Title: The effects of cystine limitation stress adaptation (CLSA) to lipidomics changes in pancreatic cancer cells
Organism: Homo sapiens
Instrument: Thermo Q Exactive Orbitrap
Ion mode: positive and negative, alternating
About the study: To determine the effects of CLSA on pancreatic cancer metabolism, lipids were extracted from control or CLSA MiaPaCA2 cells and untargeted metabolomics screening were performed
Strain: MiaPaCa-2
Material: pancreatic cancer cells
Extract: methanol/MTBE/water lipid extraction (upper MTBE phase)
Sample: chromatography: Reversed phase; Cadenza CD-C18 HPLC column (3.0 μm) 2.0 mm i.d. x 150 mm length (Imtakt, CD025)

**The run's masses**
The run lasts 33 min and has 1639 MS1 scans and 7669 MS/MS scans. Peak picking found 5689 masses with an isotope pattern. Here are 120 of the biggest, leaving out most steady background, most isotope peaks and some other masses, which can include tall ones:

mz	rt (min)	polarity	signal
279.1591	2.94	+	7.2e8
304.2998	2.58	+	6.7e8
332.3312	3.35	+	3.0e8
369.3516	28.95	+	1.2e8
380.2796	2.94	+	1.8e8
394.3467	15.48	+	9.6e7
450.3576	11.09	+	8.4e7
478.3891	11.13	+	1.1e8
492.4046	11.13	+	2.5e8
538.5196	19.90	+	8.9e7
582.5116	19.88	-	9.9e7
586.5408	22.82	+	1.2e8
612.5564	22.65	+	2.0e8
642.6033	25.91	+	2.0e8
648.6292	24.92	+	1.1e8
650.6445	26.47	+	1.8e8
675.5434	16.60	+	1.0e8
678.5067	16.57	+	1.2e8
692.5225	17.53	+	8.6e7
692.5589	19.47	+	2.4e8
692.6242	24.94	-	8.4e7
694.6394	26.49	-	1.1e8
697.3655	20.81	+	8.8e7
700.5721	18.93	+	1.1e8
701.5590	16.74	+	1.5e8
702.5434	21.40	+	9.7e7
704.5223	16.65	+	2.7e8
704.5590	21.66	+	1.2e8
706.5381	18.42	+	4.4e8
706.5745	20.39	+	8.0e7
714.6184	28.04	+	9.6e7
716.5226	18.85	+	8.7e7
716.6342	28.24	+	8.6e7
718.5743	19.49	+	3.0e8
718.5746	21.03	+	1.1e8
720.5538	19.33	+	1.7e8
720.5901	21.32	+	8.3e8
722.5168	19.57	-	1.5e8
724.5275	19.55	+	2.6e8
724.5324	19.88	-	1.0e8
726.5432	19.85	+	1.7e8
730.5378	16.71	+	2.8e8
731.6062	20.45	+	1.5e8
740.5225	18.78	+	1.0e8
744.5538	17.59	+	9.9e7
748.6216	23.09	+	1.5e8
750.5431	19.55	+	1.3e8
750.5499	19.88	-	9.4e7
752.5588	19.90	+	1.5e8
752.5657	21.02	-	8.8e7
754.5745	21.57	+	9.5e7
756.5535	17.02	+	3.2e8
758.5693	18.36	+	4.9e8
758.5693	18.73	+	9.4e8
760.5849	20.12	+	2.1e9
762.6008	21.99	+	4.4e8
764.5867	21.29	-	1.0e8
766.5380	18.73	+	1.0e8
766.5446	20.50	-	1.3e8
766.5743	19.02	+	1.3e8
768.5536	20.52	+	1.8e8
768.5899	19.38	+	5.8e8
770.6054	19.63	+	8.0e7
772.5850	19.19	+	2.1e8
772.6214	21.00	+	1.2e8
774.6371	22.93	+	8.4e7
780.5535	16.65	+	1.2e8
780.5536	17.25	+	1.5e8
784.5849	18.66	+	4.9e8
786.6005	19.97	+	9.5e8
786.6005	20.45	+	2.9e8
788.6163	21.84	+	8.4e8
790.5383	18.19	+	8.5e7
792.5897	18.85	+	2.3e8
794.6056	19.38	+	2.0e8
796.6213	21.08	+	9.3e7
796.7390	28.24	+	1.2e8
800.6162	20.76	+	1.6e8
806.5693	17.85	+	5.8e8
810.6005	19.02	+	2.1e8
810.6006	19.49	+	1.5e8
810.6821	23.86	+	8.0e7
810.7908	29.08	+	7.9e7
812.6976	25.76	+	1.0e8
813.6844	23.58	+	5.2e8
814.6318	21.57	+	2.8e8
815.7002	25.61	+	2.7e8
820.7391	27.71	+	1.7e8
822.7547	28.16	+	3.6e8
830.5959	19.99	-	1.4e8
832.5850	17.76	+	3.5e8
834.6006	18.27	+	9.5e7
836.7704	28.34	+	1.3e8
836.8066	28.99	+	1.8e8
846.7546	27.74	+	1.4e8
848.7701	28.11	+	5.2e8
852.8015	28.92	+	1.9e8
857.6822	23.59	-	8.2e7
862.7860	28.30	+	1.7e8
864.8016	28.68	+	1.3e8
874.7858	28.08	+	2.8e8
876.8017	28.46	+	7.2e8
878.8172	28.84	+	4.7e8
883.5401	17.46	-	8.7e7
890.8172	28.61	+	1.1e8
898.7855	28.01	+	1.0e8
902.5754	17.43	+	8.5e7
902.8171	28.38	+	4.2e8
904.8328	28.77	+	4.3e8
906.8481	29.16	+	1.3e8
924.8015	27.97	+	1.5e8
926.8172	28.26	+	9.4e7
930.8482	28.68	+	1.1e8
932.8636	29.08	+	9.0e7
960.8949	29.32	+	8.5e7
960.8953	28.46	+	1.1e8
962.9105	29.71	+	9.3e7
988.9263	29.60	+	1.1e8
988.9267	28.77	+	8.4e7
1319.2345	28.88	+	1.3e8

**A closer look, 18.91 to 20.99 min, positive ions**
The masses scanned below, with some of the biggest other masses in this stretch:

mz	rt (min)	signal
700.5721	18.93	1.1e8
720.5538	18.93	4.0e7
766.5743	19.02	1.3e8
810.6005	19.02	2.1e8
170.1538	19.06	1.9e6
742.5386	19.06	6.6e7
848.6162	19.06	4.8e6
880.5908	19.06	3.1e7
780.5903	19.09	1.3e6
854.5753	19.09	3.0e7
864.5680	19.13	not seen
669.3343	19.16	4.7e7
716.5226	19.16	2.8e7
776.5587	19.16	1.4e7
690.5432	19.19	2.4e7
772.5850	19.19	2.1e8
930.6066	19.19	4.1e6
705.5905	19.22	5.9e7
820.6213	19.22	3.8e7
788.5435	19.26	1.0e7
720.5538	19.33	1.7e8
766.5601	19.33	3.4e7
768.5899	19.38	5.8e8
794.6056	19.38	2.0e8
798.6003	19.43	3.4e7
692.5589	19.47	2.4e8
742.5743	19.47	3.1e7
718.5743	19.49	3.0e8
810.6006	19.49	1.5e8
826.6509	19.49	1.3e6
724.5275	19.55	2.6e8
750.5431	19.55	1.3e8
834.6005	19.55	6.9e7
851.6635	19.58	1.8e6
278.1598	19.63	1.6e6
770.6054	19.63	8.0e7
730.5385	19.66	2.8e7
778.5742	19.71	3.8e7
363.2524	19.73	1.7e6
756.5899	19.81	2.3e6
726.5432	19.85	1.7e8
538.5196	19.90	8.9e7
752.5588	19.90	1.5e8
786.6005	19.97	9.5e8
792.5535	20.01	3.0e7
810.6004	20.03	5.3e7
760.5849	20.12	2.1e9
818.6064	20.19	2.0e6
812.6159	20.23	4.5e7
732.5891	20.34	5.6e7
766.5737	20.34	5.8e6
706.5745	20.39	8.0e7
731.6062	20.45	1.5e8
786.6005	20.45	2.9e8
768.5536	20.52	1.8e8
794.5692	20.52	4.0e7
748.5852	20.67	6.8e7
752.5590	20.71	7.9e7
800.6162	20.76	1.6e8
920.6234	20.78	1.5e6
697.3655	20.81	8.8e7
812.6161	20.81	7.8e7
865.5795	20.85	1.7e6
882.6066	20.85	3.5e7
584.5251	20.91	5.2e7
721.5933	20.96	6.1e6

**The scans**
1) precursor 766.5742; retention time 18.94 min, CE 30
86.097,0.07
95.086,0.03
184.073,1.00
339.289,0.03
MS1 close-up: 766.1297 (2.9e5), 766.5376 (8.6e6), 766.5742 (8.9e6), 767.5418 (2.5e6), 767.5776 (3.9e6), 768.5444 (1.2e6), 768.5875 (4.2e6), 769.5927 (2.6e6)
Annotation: Assigned ions: 184.073 C5H15NO4P+, 86.097 C5H12N+. ether phosphatidylcholine; PC O-36:5; C44H80NO7P; [M+H]+. Sum composition; the individual chains are not resolved.

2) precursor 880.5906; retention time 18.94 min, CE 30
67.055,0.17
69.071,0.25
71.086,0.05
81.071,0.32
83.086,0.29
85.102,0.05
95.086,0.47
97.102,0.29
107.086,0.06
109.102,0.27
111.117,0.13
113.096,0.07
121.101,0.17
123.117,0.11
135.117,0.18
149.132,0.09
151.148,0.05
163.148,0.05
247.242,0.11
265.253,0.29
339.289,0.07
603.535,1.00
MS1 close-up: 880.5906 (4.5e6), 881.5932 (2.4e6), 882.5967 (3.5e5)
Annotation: Assigned ions: 603.535 C39H71O4+, 95.086 C7H11+. Fragments are those of a phosphatidylinositol. Mass fits PI 36:2, C45H83O13P, as [M+NH4]+. Only the total of carbons and double bonds is known.

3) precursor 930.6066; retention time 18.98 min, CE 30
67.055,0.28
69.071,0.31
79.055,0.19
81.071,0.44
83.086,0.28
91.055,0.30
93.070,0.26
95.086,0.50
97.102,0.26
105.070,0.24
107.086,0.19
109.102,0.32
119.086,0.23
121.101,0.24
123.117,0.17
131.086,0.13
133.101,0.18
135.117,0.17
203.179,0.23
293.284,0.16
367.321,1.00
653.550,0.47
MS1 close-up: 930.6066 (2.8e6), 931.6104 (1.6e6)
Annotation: Fragments: 367.321 C23H43O3+, 95.086 C7H11+, 81.071 C6H9+. [M+NH4]+ of PI 40:5, C49H85O13P (rule-based lipid annotation). Sum composition; the individual chains are not resolved.

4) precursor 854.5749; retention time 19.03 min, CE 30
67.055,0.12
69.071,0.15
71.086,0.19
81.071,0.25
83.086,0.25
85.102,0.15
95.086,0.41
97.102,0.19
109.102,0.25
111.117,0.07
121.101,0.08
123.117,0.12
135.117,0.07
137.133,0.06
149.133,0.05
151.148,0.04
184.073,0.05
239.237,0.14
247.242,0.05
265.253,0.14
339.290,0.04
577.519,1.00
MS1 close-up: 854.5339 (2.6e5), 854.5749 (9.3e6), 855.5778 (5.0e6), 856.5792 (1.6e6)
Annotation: Peaks explained: 577.519 C37H69O4+, 95.086 C7H11+, 81.071 C6H9+. PI 34:1, C43H81O13P, [M+NH4]+; phosphatidylinositol by its class-specific fragments.

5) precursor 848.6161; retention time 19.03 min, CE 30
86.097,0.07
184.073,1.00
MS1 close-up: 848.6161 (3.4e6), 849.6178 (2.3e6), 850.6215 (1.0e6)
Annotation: Fragment formulas: 184.073 C5H15NO4P+, 86.097 C5H12N+. The ion is C49H87NO8P+. Likely class: Glycerophospholipids.

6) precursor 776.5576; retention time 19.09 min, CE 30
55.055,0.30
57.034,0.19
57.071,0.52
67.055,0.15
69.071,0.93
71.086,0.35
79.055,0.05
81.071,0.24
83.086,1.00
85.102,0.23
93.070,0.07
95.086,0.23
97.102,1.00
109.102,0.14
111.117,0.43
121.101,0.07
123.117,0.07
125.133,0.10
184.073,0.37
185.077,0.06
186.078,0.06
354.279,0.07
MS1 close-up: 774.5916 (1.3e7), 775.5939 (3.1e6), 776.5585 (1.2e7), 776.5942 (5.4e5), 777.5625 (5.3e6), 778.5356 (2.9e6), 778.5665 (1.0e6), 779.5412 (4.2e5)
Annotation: Assigned product ions: 97.102 C7H13+, 83.086 C6H11+, 69.071 C5H9+. Ion formula probably C45H79NO7P+. Likely class: Glycerophospholipids.

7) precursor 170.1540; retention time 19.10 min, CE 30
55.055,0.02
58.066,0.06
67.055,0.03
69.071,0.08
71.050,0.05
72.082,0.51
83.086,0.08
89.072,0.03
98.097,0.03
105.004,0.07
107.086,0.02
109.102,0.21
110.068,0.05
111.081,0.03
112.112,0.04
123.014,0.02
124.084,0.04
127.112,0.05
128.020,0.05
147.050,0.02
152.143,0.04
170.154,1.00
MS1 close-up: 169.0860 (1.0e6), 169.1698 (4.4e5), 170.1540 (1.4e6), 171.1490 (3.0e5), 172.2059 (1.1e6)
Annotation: Assigned ions: 109.102 C8H13+, 72.082 C4H10N+, 69.071 C5H9+. The ion is C10H20NO+.

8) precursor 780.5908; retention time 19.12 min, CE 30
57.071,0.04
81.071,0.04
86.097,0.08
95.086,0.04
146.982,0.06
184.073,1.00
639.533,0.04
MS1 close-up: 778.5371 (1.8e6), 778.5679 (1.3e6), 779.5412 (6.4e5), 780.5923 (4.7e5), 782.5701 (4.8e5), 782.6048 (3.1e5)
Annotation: C45H83NO7P+; most likely C45H82NO7P as [M+H]+. No structure assigned. Likely class: Glycerophospholipids.

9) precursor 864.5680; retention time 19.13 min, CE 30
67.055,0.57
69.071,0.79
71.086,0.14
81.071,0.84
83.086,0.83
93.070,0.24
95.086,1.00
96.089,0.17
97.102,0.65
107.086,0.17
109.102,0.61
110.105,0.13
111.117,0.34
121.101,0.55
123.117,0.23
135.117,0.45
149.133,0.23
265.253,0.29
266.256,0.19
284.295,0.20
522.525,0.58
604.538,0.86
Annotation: Probably PI 36:2, C45H83O13P, as [M+H]+. The selected precursor is its M+1 isotope peak.

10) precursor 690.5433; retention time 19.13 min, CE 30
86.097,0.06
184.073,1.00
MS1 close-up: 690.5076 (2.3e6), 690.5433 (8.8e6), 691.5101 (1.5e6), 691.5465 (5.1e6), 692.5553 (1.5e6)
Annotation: Assigned ions: 184.073 C5H15NO4P+, 86.097 C5H12N+. ether phosphatidylcholine; PC O-30:1; C38H76NO7P; [M+H]+. Sum composition; the individual chains are not resolved.

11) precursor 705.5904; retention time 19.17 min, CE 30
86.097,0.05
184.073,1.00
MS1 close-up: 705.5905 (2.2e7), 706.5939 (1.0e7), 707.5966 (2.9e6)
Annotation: Assigned product ions: 184.073 C5H15NO4P+, 86.097 C5H12N+. SM 34:0;O2, C39H81N2O6P, [M+H]+; sphingomyelin by its class-specific fragments.

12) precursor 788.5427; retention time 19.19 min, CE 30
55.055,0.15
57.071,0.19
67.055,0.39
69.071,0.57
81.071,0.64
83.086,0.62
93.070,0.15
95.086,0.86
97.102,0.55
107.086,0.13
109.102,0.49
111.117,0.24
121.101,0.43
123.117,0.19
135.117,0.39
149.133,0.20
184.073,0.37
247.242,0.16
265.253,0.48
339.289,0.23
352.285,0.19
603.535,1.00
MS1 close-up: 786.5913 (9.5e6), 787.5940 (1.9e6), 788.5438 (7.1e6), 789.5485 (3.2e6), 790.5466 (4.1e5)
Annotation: Peaks explained: 603.535 C39H71O4+, 95.086 C7H11+. Fragments are those of a phosphatidylserine. Mass fits PS 36:2, C42H78NO10P, as [M+H]+.

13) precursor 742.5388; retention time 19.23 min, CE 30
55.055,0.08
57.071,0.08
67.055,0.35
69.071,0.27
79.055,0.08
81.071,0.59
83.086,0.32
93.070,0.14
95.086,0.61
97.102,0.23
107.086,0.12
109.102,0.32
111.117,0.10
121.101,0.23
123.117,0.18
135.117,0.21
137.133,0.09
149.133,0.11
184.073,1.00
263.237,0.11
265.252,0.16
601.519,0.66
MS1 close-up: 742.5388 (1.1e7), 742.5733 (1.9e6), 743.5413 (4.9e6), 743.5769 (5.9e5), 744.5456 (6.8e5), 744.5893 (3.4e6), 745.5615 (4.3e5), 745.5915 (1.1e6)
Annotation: Fragments: 601.519 C39H69O4+, 184.073 C5H15NO4P+. The ion is C41H77NO8P+. Likely class: Glycerophospholipids.

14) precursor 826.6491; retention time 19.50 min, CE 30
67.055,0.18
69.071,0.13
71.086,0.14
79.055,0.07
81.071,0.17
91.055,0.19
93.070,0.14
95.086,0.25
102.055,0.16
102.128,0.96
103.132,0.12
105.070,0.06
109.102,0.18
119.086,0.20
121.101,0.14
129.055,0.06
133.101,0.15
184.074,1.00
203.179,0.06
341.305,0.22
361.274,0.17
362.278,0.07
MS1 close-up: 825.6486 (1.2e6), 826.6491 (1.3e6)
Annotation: By mass alone: 119.086 C9H11+, 109.102 C8H13+, 102.128 C6H16N+, 95.086 C7H11+, 91.055 C7H7+. Commonly read as 91.055 (benzyl or tropylium), though other structures fit. Formula: undetermined. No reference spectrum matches.

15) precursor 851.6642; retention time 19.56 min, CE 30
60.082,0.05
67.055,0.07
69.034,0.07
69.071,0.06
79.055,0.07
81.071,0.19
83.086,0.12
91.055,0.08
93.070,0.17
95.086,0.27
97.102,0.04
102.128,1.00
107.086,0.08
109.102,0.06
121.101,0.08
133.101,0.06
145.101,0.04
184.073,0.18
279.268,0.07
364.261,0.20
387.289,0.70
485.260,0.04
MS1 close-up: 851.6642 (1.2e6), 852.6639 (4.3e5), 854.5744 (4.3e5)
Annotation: By mass alone: 102.128 C6H16N+, 95.086 C7H11+, 93.070 C7H9+, 83.086 C6H11+, 81.071 C6H9+. Formula: undetermined. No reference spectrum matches.

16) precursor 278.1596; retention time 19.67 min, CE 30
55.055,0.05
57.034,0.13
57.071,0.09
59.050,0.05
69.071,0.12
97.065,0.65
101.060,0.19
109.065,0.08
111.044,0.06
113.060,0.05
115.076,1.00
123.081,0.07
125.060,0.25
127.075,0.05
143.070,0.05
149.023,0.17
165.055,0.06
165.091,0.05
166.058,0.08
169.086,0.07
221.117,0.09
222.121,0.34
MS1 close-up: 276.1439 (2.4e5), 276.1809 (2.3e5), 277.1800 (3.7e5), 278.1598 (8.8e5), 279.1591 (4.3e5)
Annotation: Peaks explained: 115.076 C6H11O2+, 97.065 C6H9O+. C12H24NO6+; most likely C12H20O6 as [M+NH4]+. No structure assigned.

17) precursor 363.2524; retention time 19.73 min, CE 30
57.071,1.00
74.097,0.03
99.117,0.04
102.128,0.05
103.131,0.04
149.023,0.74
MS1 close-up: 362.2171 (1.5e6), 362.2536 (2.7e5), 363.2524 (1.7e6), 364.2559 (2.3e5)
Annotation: Peaks explained: 149.023 C8H5O3+, 57.071 C4H9+. Tentatively Diheptyl phthalate, CCCCCCCOC(=O)c1ccccc1C(=O)OCCCCCCC or a related isomer (C22H34O4, [M+H]+). Likely class: Benzene and substituted derivatives.

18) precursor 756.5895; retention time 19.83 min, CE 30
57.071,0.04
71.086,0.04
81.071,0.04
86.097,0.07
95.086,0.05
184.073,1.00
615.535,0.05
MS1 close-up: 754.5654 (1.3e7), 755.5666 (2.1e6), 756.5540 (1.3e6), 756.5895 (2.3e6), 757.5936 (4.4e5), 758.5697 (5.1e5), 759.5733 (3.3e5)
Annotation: Peaks explained: 184.073 C5H15NO4P+, 86.097 C5H12N+. Ion formula probably C43H83NO7P+.

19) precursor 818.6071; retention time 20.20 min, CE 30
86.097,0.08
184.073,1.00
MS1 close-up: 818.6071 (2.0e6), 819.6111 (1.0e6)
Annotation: Assigned ions: 184.073 C5H15NO4P+, 86.097 C5H12N+. C48H85NO7P+; most likely C48H84NO7P as [M+H]+. No structure assigned. Likely class: Glycerophospholipids.

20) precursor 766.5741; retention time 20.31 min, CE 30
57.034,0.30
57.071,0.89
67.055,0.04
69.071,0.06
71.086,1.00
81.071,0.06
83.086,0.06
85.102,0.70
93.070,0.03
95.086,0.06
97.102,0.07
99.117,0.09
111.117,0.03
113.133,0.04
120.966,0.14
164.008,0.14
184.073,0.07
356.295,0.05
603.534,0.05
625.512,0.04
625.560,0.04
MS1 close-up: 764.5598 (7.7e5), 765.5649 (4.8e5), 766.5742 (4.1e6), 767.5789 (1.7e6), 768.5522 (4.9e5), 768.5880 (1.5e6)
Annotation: By mass alone: 99.117 C7H15+, 85.102 C6H13+, 71.086 C5H11+, 57.071 C4H9+, 57.034 C3H5O+. Formula: undetermined. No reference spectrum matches.

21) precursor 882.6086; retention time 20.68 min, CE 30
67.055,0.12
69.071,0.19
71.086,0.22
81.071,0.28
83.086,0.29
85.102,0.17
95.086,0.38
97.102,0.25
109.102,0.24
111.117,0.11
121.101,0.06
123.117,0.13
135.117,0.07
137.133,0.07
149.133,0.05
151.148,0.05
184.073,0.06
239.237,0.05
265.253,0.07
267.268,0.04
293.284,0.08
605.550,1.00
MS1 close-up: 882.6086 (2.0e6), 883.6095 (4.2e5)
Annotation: Peaks explained: 605.550 C39H73O4+, 95.086 C7H11+, 83.086 C6H11+. [M+NH4]+ of PI 36:1, C45H85O13P (rule-based lipid annotation).

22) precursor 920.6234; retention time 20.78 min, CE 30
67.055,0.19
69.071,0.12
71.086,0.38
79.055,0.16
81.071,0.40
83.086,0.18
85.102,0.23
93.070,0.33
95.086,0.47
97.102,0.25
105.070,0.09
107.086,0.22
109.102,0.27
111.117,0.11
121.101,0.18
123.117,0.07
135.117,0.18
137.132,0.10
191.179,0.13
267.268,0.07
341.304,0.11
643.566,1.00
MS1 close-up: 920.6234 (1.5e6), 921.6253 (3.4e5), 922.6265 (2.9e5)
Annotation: Assigned ions: 643.566 C42H75O4+, 95.086 C7H11+, 81.071 C6H9+, 71.086 C5H11+. Level 3: PI 39:3 | C48H87O13P | [M+NH4]+. Only the total of carbons and double bonds is known.

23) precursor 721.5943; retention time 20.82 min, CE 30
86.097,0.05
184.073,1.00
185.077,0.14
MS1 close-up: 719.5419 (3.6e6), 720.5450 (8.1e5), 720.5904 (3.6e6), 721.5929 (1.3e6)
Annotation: The ion is C40H83NO7P+. Likely class: Glycerophospholipids. The selected precursor is its M+1 isotope peak.

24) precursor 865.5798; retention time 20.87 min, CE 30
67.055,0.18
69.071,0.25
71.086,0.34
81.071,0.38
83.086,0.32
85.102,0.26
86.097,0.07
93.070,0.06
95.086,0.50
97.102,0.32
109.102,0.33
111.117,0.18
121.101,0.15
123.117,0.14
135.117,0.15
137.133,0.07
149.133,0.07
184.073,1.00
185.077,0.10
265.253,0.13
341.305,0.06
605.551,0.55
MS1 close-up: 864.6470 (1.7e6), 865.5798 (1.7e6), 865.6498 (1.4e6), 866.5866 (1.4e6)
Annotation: Comes out with scan 21, and together they fit one molecule, C45H85O13P, as [M+NH4]+ there and [M+H]+ here. Going by this scan only: By mass alone: 109.102 C8H13+, 97.102 C7H13+, 95.086 C7H11+, 81.071 C6H9+, 71.086 C5H11+. Formula: undetermined. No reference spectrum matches.

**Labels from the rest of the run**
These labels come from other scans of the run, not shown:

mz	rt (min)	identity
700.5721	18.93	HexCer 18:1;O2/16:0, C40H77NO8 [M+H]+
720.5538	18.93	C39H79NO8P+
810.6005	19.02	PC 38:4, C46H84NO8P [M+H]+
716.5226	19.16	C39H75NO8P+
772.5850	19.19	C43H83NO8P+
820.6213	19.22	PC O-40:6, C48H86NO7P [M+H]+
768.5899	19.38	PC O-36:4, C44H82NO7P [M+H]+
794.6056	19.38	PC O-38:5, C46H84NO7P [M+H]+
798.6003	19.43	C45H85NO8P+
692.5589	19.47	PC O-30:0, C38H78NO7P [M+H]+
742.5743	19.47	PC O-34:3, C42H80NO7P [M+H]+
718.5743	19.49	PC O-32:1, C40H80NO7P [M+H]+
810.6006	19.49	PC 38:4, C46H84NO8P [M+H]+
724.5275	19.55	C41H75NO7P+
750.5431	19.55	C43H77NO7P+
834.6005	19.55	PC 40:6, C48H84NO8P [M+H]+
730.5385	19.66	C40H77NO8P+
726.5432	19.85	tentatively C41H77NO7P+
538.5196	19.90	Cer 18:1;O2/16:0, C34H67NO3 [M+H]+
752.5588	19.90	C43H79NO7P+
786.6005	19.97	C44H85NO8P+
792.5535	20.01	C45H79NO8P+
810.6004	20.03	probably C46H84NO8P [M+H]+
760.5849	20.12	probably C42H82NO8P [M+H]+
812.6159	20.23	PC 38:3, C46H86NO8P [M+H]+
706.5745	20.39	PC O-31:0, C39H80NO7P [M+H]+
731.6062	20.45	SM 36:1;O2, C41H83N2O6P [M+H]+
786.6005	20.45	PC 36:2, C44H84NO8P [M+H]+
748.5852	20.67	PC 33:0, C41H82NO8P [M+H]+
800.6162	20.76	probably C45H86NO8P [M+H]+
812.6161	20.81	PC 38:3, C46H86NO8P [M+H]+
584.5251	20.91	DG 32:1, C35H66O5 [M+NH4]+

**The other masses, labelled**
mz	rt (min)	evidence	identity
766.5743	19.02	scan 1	PC O-36:5, C44H80NO7P [M+H]+
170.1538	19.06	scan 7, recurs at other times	C10H20NO+ (perhaps background, or a peak's tail)
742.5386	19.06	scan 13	C41H77NO8P+
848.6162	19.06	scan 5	C49H87NO8P+
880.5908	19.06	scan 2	PI 36:2, C45H83O13P [M+NH4]+
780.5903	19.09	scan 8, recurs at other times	probably C45H82NO7P [M+H]+ (perhaps background, or a peak's tail)
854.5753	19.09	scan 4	PI 34:1, C43H81O13P [M+NH4]+
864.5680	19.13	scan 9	perhaps an isotope peak of C45H84O13P+ (not in the survey scan, so doubtful)
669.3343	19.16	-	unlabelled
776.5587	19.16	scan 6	tentatively C45H79NO7P+
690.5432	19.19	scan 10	PC O-30:1, C38H76NO7P [M+H]+
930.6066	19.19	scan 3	PI 40:5, C49H85O13P [M+NH4]+
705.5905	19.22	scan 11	SM 34:0;O2, C39H81N2O6P [M+H]+
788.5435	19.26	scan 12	PS 36:2, C42H78NO10P [M+H]+
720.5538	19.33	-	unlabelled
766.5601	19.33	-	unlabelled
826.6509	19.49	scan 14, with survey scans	probably an isotope peak of 825.6487
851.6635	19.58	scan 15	unlabelled
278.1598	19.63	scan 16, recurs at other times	probably C12H20O6 [M+NH4]+ (perhaps background, or a peak's tail)
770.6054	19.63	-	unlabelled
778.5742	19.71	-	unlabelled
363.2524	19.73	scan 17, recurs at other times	tentatively Diheptyl phthalate or an isomer, C22H34O4 [M+H]+, usually a lab contaminant (perhaps background, or a peak's tail)
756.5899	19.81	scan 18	tentatively C43H83NO7P+
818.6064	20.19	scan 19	probably C48H84NO7P [M+H]+
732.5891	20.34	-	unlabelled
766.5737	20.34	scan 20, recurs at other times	unlabelled (perhaps background, or a peak's tail)
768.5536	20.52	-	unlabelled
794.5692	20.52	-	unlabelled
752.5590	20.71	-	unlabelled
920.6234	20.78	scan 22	PI 39:3, C48H87O13P [M+NH4]+
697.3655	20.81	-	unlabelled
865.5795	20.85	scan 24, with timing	probably [M+H]+ of the molecule that gives 882.6066 (PI 36:1)
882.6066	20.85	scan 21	PI 36:1, C45H85O13P [M+NH4]+
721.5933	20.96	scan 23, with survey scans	probably an isotope peak of 718.5746

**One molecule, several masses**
- At 20.85 min, 2 masses probably come from one molecule, PI 36:1 (C45H85O13P): 882.6066 [M+NH4]+ and 865.5795 [M+H]+.